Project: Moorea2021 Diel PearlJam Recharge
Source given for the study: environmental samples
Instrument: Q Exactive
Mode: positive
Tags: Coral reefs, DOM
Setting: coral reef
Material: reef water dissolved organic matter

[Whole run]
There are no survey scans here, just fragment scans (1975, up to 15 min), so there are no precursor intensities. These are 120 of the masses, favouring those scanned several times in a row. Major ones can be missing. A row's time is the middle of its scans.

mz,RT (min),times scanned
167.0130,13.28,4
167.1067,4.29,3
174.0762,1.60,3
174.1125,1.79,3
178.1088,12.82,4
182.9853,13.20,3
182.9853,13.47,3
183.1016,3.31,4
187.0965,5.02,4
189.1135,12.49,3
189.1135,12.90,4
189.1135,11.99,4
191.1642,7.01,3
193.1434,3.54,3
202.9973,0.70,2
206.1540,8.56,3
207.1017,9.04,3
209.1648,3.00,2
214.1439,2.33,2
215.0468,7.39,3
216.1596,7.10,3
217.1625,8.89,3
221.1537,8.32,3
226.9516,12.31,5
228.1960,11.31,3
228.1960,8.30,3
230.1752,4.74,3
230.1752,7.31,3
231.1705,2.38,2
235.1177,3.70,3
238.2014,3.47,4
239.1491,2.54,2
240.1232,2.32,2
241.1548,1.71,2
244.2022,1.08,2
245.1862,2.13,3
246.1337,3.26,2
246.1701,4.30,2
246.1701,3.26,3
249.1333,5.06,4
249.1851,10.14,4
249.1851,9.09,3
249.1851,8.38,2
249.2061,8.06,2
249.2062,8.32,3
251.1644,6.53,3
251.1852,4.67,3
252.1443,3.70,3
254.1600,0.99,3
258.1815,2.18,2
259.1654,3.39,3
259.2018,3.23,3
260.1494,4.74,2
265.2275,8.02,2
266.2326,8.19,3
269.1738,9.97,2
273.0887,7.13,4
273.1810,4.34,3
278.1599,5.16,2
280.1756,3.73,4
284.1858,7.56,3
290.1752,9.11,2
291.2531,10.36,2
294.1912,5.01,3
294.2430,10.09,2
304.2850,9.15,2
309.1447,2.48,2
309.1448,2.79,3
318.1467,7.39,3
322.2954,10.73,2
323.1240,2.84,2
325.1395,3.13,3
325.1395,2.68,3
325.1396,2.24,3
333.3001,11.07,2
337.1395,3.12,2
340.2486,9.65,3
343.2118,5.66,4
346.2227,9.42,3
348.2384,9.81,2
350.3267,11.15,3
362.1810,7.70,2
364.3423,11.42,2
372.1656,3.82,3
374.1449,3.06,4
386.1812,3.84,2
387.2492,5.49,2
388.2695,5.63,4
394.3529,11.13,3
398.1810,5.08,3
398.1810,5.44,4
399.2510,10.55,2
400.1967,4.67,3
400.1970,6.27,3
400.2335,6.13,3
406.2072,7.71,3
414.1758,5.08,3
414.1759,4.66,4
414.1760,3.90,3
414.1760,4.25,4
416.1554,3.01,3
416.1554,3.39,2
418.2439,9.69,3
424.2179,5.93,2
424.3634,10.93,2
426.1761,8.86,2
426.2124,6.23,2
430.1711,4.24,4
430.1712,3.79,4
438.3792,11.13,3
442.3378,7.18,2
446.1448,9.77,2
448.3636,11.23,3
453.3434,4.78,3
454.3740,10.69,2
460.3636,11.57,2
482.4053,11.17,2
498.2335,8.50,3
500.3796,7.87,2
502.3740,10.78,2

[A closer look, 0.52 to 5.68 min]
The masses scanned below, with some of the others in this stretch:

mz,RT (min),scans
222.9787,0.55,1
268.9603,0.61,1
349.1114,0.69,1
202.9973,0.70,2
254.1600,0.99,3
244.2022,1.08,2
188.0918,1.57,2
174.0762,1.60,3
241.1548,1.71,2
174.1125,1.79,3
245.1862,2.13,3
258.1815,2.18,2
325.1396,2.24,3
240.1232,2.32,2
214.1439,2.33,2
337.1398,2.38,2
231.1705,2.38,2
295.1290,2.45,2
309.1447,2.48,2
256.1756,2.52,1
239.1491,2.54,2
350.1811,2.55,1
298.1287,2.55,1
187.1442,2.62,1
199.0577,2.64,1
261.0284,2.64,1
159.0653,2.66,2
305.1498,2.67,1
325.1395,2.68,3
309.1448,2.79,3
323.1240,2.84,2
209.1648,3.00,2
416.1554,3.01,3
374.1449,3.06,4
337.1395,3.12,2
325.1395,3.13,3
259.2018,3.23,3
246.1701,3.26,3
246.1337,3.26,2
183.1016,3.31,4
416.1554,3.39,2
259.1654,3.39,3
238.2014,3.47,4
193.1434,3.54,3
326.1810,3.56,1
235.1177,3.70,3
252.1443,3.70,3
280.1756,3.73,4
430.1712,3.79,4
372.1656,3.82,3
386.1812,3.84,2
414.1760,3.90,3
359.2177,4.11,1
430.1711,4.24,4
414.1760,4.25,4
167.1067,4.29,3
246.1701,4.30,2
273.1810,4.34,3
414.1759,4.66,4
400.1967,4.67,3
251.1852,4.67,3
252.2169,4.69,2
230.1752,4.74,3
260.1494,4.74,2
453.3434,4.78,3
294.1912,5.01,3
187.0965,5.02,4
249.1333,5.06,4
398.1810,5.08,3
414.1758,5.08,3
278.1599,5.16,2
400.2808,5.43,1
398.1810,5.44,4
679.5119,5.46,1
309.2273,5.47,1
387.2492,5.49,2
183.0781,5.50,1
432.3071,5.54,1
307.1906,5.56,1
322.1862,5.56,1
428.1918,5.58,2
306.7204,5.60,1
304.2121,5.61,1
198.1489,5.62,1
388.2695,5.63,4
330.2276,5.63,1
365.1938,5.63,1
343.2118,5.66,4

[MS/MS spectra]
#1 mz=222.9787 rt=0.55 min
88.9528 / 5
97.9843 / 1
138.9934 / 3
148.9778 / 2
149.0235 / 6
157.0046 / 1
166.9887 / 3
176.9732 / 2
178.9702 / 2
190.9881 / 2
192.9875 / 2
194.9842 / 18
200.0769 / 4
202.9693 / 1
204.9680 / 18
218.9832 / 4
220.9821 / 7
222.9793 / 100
Reads as inorganic or metal-containing ion.

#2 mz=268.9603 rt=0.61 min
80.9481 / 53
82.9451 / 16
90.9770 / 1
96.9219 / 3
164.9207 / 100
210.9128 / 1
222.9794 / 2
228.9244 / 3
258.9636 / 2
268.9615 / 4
Reads as inorganic or metal-containing ion.

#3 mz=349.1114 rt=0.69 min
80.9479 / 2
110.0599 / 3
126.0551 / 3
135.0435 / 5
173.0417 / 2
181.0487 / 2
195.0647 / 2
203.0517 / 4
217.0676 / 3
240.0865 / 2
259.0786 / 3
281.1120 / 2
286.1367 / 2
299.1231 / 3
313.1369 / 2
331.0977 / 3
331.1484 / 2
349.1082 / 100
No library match. No formula scored well. By mass alone: 126.0551 C6H8NO2+, 110.0599 C6H8NO+.

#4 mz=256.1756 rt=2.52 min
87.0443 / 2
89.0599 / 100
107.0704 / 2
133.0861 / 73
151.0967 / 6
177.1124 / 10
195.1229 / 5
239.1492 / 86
C10H22O6, seen as [M+NH4]+; assigned to pentaethylene glycol, OCCOCCOCCOCCOCCO.
Peak formulas, by exact mass:
  m/z 89.0599 C4H9O2+ (piece *CCOCCO)
  m/z 133.0861 C6H13O3+ (piece *CCOCCOCCO)
  m/z 151.0967 C6H15O4+ (piece *OCCOCCOCCO)
  m/z 177.1124 C8H17O4+ (piece *CCOCCOCCOCCO)
  m/z 195.1229 C8H19O5+ (piece *OCCOCCOCCOCCO)
  m/z 239.1492 C10H23O6+ loss of NH3
Ranked candidates for C10H22O6 [M+NH4]+:
  pentaethylene glycol, OCCOCCOCCOCCOCCO: 0.91
  not listed: 0.09

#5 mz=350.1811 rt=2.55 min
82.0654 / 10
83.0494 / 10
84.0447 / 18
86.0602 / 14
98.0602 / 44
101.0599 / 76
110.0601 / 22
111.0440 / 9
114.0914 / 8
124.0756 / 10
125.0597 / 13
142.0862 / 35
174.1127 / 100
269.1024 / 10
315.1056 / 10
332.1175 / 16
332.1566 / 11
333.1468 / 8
Best ion formula, uncertain: C15H28NO8+. This ion alone may not settle the call.
Peak formulas, by exact mass:
  m/z 82.0654 C5H8N+
  m/z 83.0494 C5H7O+
  m/z 84.0447 C4H6NO+
  m/z 86.0602 C4H8NO+
  m/z 98.0602 C5H8NO+
  m/z 101.0599 C5H9O2+
  m/z 110.0601 C6H8NO+
  m/z 111.0440 C6H7O2+
  m/z 114.0914 C6H12NO+
  m/z 124.0756 C7H10NO+
  m/z 125.0597 C7H9O2+
  m/z 142.0862 C7H12NO2+
  m/z 174.1127 C8H16NO3+ loss of C7H12O5
  m/z 269.1024 C13H17O6+

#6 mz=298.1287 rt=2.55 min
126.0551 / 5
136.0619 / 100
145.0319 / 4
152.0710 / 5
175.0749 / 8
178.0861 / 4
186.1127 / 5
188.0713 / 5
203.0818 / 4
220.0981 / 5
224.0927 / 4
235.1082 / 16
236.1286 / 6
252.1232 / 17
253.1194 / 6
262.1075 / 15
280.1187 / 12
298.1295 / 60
C14H20NO6+; most likely C14H19NO6 as [M+H]+. No structure assigned.

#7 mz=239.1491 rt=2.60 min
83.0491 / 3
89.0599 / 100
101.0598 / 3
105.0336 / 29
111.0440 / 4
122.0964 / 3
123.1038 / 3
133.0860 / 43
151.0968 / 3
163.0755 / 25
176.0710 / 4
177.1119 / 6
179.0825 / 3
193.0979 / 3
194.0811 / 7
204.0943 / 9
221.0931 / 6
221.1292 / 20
Elutes with scan 4, and together they fit one molecule, C10H22O6, as [M+NH4]+ there and [M+H]+ here. [M+H]+ of C10H22O6, probably pentaethylene glycol, OCCOCCOCCOCCOCCO.
Peak formulas, by exact mass:
  m/z 89.0599 C4H9O2+ (piece *CCOCCO)
  m/z 105.0336 C7H5O+
  m/z 133.0860 C6H13O3+ (piece *CCOCCOCCO)
  m/z 177.1119 C8H17O4+ (piece *CCOCCOCCOCCO)
Ranked candidates for C10H22O6 [M+H]+:
  pentaethylene glycol, OCCOCCOCCOCCOCCO: 0.82
  not listed: 0.18

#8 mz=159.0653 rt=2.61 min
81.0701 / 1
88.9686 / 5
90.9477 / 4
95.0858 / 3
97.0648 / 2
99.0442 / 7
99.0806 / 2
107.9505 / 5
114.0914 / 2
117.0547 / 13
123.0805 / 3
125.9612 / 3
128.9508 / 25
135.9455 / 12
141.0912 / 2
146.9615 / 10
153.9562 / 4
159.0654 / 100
Reads as inorganic or metal-containing ion.

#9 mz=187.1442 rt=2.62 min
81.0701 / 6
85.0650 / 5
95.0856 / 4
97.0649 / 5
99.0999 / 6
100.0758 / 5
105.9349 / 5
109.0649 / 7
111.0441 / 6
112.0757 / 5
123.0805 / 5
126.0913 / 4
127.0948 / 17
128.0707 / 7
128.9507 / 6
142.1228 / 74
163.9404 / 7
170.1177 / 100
Tentatively N'-propylhexanediamide, CCCNC(=O)CCCCC(N)=O (C9H18N2O2, [M+H]+).
Peak formulas, by exact mass:
  m/z 81.0701 C6H9+ loss of C3H10N2O2
  m/z 85.0650 C5H9O+ loss of C4H10N2O
  m/z 95.0856 C7H11+ loss of C2H8N2O2
  m/z 97.0649 C6H9O+ loss of C3H10N2O
  m/z 100.0758 C5H10NO+ loss of C4H9NO
  m/z 109.0649 C7H9O+
  m/z 112.0757 C6H10NO+ loss of C3H9NO
  m/z 123.0805 C8H11O+
  m/z 126.0913 C7H12NO+ loss of C2H7NO
  m/z 128.0707 C6H10NO2+ loss of C3H9N
  m/z 142.1228 C8H16NO+ loss of CH3NO
  m/z 170.1177 C9H16NO2+ loss of NH3
Ranked candidates for C9H18N2O2 [M+H]+:
  N'-propylhexanediamide, CCCNC(=O)CCCCC(N)=O: 0.54
  not listed: 0.46

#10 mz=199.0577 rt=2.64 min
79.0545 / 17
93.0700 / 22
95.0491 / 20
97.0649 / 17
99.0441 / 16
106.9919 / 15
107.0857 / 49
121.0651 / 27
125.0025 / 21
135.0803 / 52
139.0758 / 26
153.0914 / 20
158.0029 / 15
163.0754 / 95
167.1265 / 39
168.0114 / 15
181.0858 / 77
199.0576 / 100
Composition C7H12NaO5+; not identified further. This ion alone may not settle the call. Much of the strong signal is not assigned to this ion.

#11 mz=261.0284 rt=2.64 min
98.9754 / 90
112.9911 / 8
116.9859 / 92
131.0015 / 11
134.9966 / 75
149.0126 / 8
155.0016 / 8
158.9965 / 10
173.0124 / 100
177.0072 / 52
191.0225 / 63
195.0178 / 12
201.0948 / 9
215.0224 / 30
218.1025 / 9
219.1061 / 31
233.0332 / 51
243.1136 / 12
Probably not a sample metabolite as such: calcium adduct ion, CaC8H13O7+.

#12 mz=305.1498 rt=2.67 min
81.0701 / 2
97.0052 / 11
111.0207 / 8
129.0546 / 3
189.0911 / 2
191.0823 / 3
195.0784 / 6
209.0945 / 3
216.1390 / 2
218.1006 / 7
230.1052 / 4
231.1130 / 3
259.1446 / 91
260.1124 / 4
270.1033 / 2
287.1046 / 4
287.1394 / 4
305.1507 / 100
Best ion formula, uncertain: C16H21N2O4+. A better scan would help confirm this.
Peak formulas, by exact mass:
  m/z 259.1446 C15H19N2O2+ loss of CH2O2
  m/z 287.1394 C16H19N2O3+ loss of H2O
  m/z 305.1507 C16H21N2O4+ precursor

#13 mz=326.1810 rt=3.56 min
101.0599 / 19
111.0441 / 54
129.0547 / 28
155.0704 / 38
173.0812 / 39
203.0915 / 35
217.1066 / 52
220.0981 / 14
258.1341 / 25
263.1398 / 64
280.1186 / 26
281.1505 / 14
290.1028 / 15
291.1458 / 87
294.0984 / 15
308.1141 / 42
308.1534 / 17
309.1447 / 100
Best ion formula, uncertain: C13H28NO8+. This ion alone may not settle the call.

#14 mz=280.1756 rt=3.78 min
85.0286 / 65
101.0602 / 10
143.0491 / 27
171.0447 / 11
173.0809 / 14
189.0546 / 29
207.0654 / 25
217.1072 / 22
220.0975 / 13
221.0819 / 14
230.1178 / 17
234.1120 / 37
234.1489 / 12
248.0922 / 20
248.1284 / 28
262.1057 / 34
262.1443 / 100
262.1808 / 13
Composition C12H26NO6+; not identified further. A better scan would help confirm this.

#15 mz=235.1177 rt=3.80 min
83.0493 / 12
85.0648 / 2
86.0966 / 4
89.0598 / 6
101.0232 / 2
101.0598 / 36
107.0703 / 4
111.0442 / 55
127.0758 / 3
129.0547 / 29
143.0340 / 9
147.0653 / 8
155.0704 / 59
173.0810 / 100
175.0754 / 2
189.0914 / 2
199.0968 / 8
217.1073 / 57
Tentatively 6-[2-(2-hydroxyethoxy)ethoxy]-6-oxohexanoic acid, O=C(O)CCCCC(=O)OCCOCCO (C10H18O6, [M+H]+).
Peak formulas, by exact mass:
  m/z 83.0493 C5H7O+ loss of C5H12O5
  m/z 89.0598 C4H9O2+ loss of C6H10O4
  m/z 101.0598 C5H9O2+ loss of C5H10O4
  m/z 107.0703 C4H11O3+ loss of C6H8O3
  m/z 111.0442 C6H7O2+
  m/z 129.0547 C6H9O3+ loss of C4H10O3
  m/z 147.0653 C6H11O4+ loss of C4H8O2
  m/z 155.0704 C8H11O3+
  m/z 173.0810 C8H13O4+ loss of C2H6O2
  m/z 199.0968 C10H15O4+ loss of 2 H2O
  m/z 217.1073 C10H17O5+ loss of H2O
Ranked candidates for C10H18O6 [M+H]+:
  6-[2-(2-hydroxyethoxy)ethoxy]-6-oxohexanoic acid, O=C(O)CCCCC(=O)OCCOCCO: 0.53
  bis(2-hydroxyethyl) hexanedioate, O=C(CCCCC(=O)OCCO)OCCO: 0.18
  not listed: 0.29

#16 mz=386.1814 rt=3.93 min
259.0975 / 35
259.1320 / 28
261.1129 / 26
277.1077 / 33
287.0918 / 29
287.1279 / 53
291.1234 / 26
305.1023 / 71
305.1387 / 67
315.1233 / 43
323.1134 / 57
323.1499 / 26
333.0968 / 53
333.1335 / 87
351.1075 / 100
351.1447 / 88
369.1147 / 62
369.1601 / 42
C18H28NO8+; most likely C18H24O8 as [M+NH4]+. No structure assigned.
Peak formulas, by exact mass:
  m/z 259.0975 C15H15O4+
  m/z 261.1129 C15H17O4+
  m/z 277.1077 C15H17O5+
  m/z 287.0918 C16H15O5+
  m/z 287.1279 C17H19O4+
  m/z 291.1234 C16H19O5+
  m/z 305.1023 C16H17O6+
  m/z 305.1387 C17H21O5+
  m/z 315.1233 C18H19O5+
  m/z 323.1134 C16H19O7+
  m/z 323.1499 C17H23O6+ loss of CH5NO2
  m/z 333.1335 C18H21O6+ loss of 2 H2O + NH3
  m/z 351.1447 C18H23O7+ loss of H2O + NH3

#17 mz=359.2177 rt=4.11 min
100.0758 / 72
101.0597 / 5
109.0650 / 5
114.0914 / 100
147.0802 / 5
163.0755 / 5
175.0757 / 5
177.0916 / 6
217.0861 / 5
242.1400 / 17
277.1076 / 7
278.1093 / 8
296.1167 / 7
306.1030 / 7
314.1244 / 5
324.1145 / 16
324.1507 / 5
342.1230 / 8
C17H31N2O6+; most likely C17H30N2O6 as [M+H]+. No structure assigned. Likely class: Carboxylic acids and derivatives.
Peak formulas, by exact mass:
  m/z 100.0758 C5H10NO+
  m/z 101.0597 C5H9O2+
  m/z 109.0650 C7H9O+
  m/z 114.0914 C6H12NO+
  m/z 147.0802 C10H11O+
  m/z 163.0755 C10H11O2+
  m/z 175.0757 C11H11O2+
  m/z 177.0916 C11H13O2+
Ranked candidates for C17H30N2O6 [M+H]+:
  O=C(O)CCCCCNC(=O)CCCCC(=O)NCCCCC(=O)O (in silico): 0.15
  not listed: 0.85

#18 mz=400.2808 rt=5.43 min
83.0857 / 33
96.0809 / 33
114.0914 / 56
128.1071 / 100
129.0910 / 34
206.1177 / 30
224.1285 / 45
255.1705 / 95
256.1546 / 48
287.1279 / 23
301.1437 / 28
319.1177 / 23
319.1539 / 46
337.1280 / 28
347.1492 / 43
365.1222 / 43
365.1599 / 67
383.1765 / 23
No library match. No formula scored well. By mass alone: 129.0910 C7H13O2+, 128.1071 C7H14NO+, 114.0914 C6H12NO+, 96.0809 C6H10N+, 83.0857 C6H11+.

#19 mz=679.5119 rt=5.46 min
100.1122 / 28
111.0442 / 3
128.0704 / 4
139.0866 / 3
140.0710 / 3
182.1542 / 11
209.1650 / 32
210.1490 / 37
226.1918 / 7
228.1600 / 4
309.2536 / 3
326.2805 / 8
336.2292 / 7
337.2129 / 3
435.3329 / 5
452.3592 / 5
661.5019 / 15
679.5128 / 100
[M+H]+ of C36H66N6O6; a weak lead is O=C1CCCCC(=O)NCCCCCCNC(=O)CCCCC(=O)NCCCCCCNC(=O)CCCCC(=O)NCCCCCCN1 or something close to it.
Peak formulas, by exact mass:
  m/z 100.1122 C6H14N+
  m/z 111.0442 C6H7O2+
  m/z 128.0704 C6H10NO2+
  m/z 139.0866 C7H11N2O+
  m/z 140.0710 C7H10NO2+
  m/z 182.1542 C11H20NO+
  m/z 209.1650 C12H21N2O+
  m/z 210.1490 C12H20NO2+
  m/z 226.1918 C12H24N3O+
  m/z 228.1600 C12H22NO3+
  m/z 309.2536 C18H33N2O2+
  m/z 326.2805 C18H36N3O2+
  m/z 336.2292 C18H30N3O3+
  m/z 435.3329 C24H43N4O3+
  m/z 452.3592 C24H46N5O3+
  m/z 661.5019 C36H65N6O5+ loss of H2O
  m/z 679.5128 C36H67N6O6+ precursor
Ranked candidates for C36H66N6O6 [M+H]+:
  O=C1CCCCC(=O)NCCCCCCNC(=O)CCCCC(=O)NCCCCCCNC(=O)CCCCC(=O)NCCCCCCN1: 0.35
  not listed: 0.65

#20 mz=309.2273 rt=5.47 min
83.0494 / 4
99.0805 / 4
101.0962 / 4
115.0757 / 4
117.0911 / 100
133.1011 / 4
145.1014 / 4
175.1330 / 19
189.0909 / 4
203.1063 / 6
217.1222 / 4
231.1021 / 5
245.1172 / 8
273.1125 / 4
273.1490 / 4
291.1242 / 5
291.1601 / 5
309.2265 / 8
Best ion formula, uncertain: C15H33O6+.
Peak formulas, by exact mass:
  m/z 115.0757 C6H11O2+
  m/z 117.0911 C6H13O2+ loss of C9H20O4
  m/z 133.1011 C10H13+
  m/z 175.1330 C9H19O3+ loss of C6H14O3
  m/z 309.2265 C15H33O6+ precursor
Ranked candidates for C15H32O6 [M+H]+:
  PPG (5), CC(O)COC(C)COC(C)COC(C)COC(C)CO: 0.13
  not listed: 0.87

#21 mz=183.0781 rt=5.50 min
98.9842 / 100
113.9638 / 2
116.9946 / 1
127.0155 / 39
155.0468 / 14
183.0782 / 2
[M+H]+ of C6H15O4P; probably Triethyl phosphate, CCOP(=O)(OCC)OCC or a near isomer.
Peak formulas, by exact mass:
  m/z 98.9842 H4O4P+ loss of C6H12
  m/z 127.0155 C2H8O4P+ loss of C4H8
  m/z 155.0468 C4H12O4P+ loss of C2H4
  m/z 183.0782 C6H16O4P+ precursor
Ranked candidates for C6H15O4P [M+H]+:
  Triethyl phosphate, CCOP(=O)(OCC)OCC: 0.49
  not listed: 0.51

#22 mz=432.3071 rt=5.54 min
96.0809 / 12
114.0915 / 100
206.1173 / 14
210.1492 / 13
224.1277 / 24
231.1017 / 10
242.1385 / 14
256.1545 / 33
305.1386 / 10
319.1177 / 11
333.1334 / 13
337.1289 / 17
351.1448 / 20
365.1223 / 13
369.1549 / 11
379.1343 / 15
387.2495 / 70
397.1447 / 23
C21H42N3O6+; most likely C21H38N2O6 as [M+NH4]+. No structure assigned.
Peak formulas, by exact mass:
  m/z 96.0809 C6H10N+
  m/z 114.0915 C6H12NO+
  m/z 206.1173 C12H16NO2+
  m/z 210.1492 C12H20NO2+
  m/z 224.1277 C12H18NO3+
  m/z 231.1017 C14H15O3+
  m/z 242.1385 C12H20NO4+ loss of C9H22N2O2
  m/z 256.1545 C13H22NO4+ loss of C8H20N2O2
  m/z 387.2495 C19H35N2O6+ loss of C2H7N

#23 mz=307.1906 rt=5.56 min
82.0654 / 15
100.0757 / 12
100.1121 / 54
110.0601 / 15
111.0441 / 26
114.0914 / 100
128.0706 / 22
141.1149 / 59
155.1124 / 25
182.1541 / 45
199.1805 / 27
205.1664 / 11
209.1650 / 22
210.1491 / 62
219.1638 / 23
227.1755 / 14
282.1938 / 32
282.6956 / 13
Composition C18H27O4+; not identified further. A better scan would help confirm this. Much of the strong signal is not assigned to this ion.

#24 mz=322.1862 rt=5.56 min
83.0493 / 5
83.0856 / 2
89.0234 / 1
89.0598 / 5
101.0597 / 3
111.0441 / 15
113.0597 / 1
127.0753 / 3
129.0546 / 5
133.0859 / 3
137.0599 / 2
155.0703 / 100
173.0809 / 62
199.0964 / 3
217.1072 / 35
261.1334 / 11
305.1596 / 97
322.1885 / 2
Tentatively 1,4,7,10,13-pentaoxacyclononadecane-14,19-dione, O=C1CCCCC(=O)OCCOCCOCCOCCO1 (C14H24O7, [M+NH4]+).
Peak formulas, by exact mass:
  m/z 83.0493 C5H7O+
  m/z 89.0598 C4H9O2+
  m/z 111.0441 C6H7O2+
  m/z 129.0546 C6H9O3+ loss of C8H19NO4
  m/z 155.0703 C8H11O3+
  m/z 173.0809 C8H13O4+ loss of C6H15NO3
  m/z 217.1072 C10H17O5+ loss of C4H11NO2
  m/z 261.1334 C12H21O6+ loss of C2H7NO
  m/z 305.1596 C14H25O7+ loss of NH3
  m/z 322.1885 C14H28NO7+ precursor
Ranked candidates for C14H24O7 [M+NH4]+:
  1,4,7,10,13-pentaoxacyclononadecane-14,19-dione, O=C1CCCCC(=O)OCCOCCOCCOCCO1: 0.53
  not listed: 0.47

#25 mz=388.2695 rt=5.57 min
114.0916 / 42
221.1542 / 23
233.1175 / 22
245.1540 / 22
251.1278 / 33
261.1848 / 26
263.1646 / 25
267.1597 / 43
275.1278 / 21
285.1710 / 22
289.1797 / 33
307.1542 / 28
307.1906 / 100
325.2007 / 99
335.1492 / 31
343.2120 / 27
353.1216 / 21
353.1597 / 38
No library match. Ranked ion formulas (unconfirmed): C20H38NO6+ 0.52. If C20H38NO6+: fragment formulas: 343.2120 C18H31O6+, 325.2007 C18H29O5+, 307.1906 C18H27O4+, 289.1797 C18H25O3+, 261.1848 C17H25O2+, 114.0916 C6H12NO+. Precursor loses C2H7N to 343.2120.

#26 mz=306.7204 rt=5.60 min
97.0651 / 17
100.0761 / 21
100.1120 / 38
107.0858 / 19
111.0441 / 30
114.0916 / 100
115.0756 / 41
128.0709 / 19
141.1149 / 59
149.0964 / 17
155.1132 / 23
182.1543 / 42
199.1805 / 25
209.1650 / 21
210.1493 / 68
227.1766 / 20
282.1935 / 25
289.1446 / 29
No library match. No formula scored well. By mass alone: 100.1120 C6H14N+, 100.0761 C5H10NO+, 97.0651 C6H9O+.

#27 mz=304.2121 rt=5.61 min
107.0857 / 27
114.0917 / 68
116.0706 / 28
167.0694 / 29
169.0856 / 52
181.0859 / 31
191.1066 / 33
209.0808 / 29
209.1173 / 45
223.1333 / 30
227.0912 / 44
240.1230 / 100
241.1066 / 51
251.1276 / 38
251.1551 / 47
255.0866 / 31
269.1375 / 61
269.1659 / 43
Best ion formula, uncertain: C15H30NO5+. This ion alone may not settle the call.

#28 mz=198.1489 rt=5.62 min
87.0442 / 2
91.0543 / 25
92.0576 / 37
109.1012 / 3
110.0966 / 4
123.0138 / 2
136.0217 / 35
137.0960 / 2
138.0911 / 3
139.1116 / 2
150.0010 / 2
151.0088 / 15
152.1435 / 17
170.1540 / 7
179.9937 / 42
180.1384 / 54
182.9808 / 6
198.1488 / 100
Composition C11H20NO2+; not identified further.

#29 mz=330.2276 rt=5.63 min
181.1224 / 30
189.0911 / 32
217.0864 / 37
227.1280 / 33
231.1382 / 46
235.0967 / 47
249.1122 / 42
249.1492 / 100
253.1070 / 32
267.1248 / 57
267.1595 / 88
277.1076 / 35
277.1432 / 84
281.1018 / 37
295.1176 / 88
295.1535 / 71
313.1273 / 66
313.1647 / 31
C17H32NO5+; most likely C17H28O5 as [M+NH4]+. No structure assigned.

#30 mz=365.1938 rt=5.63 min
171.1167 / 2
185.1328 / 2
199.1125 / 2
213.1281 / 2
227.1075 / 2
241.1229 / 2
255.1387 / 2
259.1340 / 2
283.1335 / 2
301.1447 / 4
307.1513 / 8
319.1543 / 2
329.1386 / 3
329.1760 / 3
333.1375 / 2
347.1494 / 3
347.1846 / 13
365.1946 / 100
Composition C18H30NaO6+; not identified further. A better scan would help confirm this.

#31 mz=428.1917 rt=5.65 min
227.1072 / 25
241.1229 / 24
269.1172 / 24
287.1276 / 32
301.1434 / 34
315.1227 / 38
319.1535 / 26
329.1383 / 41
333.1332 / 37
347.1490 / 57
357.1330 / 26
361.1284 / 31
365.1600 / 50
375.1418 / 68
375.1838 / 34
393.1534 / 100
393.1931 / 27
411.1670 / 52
C20H30NO9+; most likely C20H26O9 as [M+NH4]+. No structure assigned.
Peak formulas, by exact mass:
  m/z 227.1072 C15H15O2+
  m/z 269.1172 C17H17O3+
  m/z 287.1276 C17H19O4+
  m/z 301.1434 C18H21O4+
  m/z 315.1227 C18H19O5+
  m/z 319.1535 C18H23O5+ loss of C2H7NO4
  m/z 329.1383 C19H21O5+
  m/z 333.1332 C18H21O6+
  m/z 347.1490 C19H23O6+
  m/z 357.1330 C20H21O6+
  m/z 361.1284 C19H21O7+
  m/z 365.1600 C19H25O7+ loss of CH5NO2

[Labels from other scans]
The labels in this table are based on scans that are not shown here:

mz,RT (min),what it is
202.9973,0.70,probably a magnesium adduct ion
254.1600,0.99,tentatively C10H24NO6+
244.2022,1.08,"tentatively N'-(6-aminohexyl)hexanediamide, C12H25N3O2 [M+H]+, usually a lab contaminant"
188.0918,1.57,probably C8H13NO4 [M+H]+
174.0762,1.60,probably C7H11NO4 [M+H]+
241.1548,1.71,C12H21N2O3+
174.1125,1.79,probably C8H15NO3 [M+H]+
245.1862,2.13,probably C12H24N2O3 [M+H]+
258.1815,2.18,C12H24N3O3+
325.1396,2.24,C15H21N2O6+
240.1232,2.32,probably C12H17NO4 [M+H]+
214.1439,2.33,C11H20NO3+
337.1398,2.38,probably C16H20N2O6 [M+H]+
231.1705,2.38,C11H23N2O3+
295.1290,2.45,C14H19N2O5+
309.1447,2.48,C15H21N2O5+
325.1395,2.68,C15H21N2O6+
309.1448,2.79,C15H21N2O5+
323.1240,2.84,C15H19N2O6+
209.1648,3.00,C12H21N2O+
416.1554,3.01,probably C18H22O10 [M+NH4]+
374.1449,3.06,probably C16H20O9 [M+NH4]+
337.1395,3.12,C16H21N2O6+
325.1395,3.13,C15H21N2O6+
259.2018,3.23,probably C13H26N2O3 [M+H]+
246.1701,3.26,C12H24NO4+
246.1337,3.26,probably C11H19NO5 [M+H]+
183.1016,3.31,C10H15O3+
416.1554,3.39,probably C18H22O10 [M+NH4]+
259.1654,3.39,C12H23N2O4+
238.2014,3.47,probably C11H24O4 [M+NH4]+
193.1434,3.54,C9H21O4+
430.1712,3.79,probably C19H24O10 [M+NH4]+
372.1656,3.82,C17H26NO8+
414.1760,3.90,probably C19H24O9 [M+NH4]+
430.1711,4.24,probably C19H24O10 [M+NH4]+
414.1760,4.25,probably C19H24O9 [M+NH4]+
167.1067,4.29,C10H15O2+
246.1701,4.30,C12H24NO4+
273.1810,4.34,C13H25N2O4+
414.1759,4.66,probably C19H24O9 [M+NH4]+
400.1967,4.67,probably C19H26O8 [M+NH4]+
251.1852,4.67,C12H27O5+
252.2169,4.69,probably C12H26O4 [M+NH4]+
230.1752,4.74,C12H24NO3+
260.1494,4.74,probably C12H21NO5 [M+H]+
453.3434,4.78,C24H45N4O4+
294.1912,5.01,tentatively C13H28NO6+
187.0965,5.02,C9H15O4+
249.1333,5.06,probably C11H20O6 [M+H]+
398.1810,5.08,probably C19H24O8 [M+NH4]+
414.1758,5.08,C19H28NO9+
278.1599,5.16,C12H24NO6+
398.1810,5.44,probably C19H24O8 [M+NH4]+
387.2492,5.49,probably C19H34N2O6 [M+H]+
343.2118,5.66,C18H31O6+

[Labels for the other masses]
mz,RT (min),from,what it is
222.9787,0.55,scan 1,probably an inorganic or metal-containing ion
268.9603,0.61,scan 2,probably an inorganic or metal-containing ion
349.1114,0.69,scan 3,not assigned
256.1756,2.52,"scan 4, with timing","probably [M+NH4]+ of the molecule that gives 239.1491 (likely pentaethylene glycol), usually a lab contaminant"
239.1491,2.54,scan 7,"likely pentaethylene glycol, C10H22O6 [M+H]+, usually a lab contaminant"
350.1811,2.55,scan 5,tentatively C15H28NO8+
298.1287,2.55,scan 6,probably C14H19NO6 [M+H]+
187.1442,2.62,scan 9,"tentatively N'-propylhexanediamide, C9H18N2O2 [M+H]+, usually a lab contaminant"
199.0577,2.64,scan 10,probably C7H12NaO5+ (the spectrum may be mixed)
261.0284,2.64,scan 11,probably a calcium adduct ion
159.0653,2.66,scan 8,probably an inorganic or metal-containing ion
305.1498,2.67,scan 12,tentatively C16H21N2O4+
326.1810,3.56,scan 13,tentatively C13H28NO8+
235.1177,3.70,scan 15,"tentatively 6-[2-(2-hydroxyethoxy)ethoxy]-6-oxohexanoic acid, C10H18O6 [M+H]+, usually a lab contaminant"
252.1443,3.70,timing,"probably [M+NH4]+ of the molecule that gives 235.1177 (C10H18O6), usually a lab contaminant"
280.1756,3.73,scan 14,probably C12H26NO6+
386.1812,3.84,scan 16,probably C18H24O8 [M+NH4]+
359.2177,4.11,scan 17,probably C17H30N2O6 [M+H]+
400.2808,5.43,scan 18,not assigned
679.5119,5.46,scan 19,"tentatively O=C1CCCCC(=O)NCCCCCCNC(=O)CCCCC(=O)NCCCCCCNC(=O)CCCCC(=O)NCCCCCCN1 or an isomer, C36H66N6O6 [M+H]+, usually a lab contaminant"
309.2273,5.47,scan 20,tentatively C15H33O6+
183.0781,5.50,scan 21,"likely Triethyl phosphate or an isomer, C6H15O4P [M+H]+, usually a lab contaminant"
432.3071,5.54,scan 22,probably C21H38N2O6 [M+NH4]+
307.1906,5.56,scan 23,probably C18H27O4+ (the spectrum may be mixed)
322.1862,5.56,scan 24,"tentatively 1,4,7,10,13-pentaoxacyclononadecane-14,19-dione, C14H24O7 [M+NH4]+, usually a lab contaminant"
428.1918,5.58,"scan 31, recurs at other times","probably C20H26O9 [M+NH4]+ (perhaps background, or a peak's tail)"
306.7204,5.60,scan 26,not assigned
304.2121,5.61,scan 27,tentatively C15H30NO5+
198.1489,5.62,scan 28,probably C11H20NO2+
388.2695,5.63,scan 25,not assigned
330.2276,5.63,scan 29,probably C17H28O5 [M+NH4]+
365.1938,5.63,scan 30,probably C18H30NaO6+

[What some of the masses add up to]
- At 2.54 min, 2 masses probably come from one molecule, likely pentaethylene glycol (C10H22O6), usually a lab contaminant: 239.1491 [M+H]+ and 256.1756 [M+NH4]+.
- At 3.70 min, 2 masses probably come from one molecule, tentatively 6-[2-(2-hydroxyethoxy)ethoxy]-6-oxohexanoic acid (C10H18O6), usually a lab contaminant: 235.1177 [M+H]+ and 252.1443 [M+NH4]+.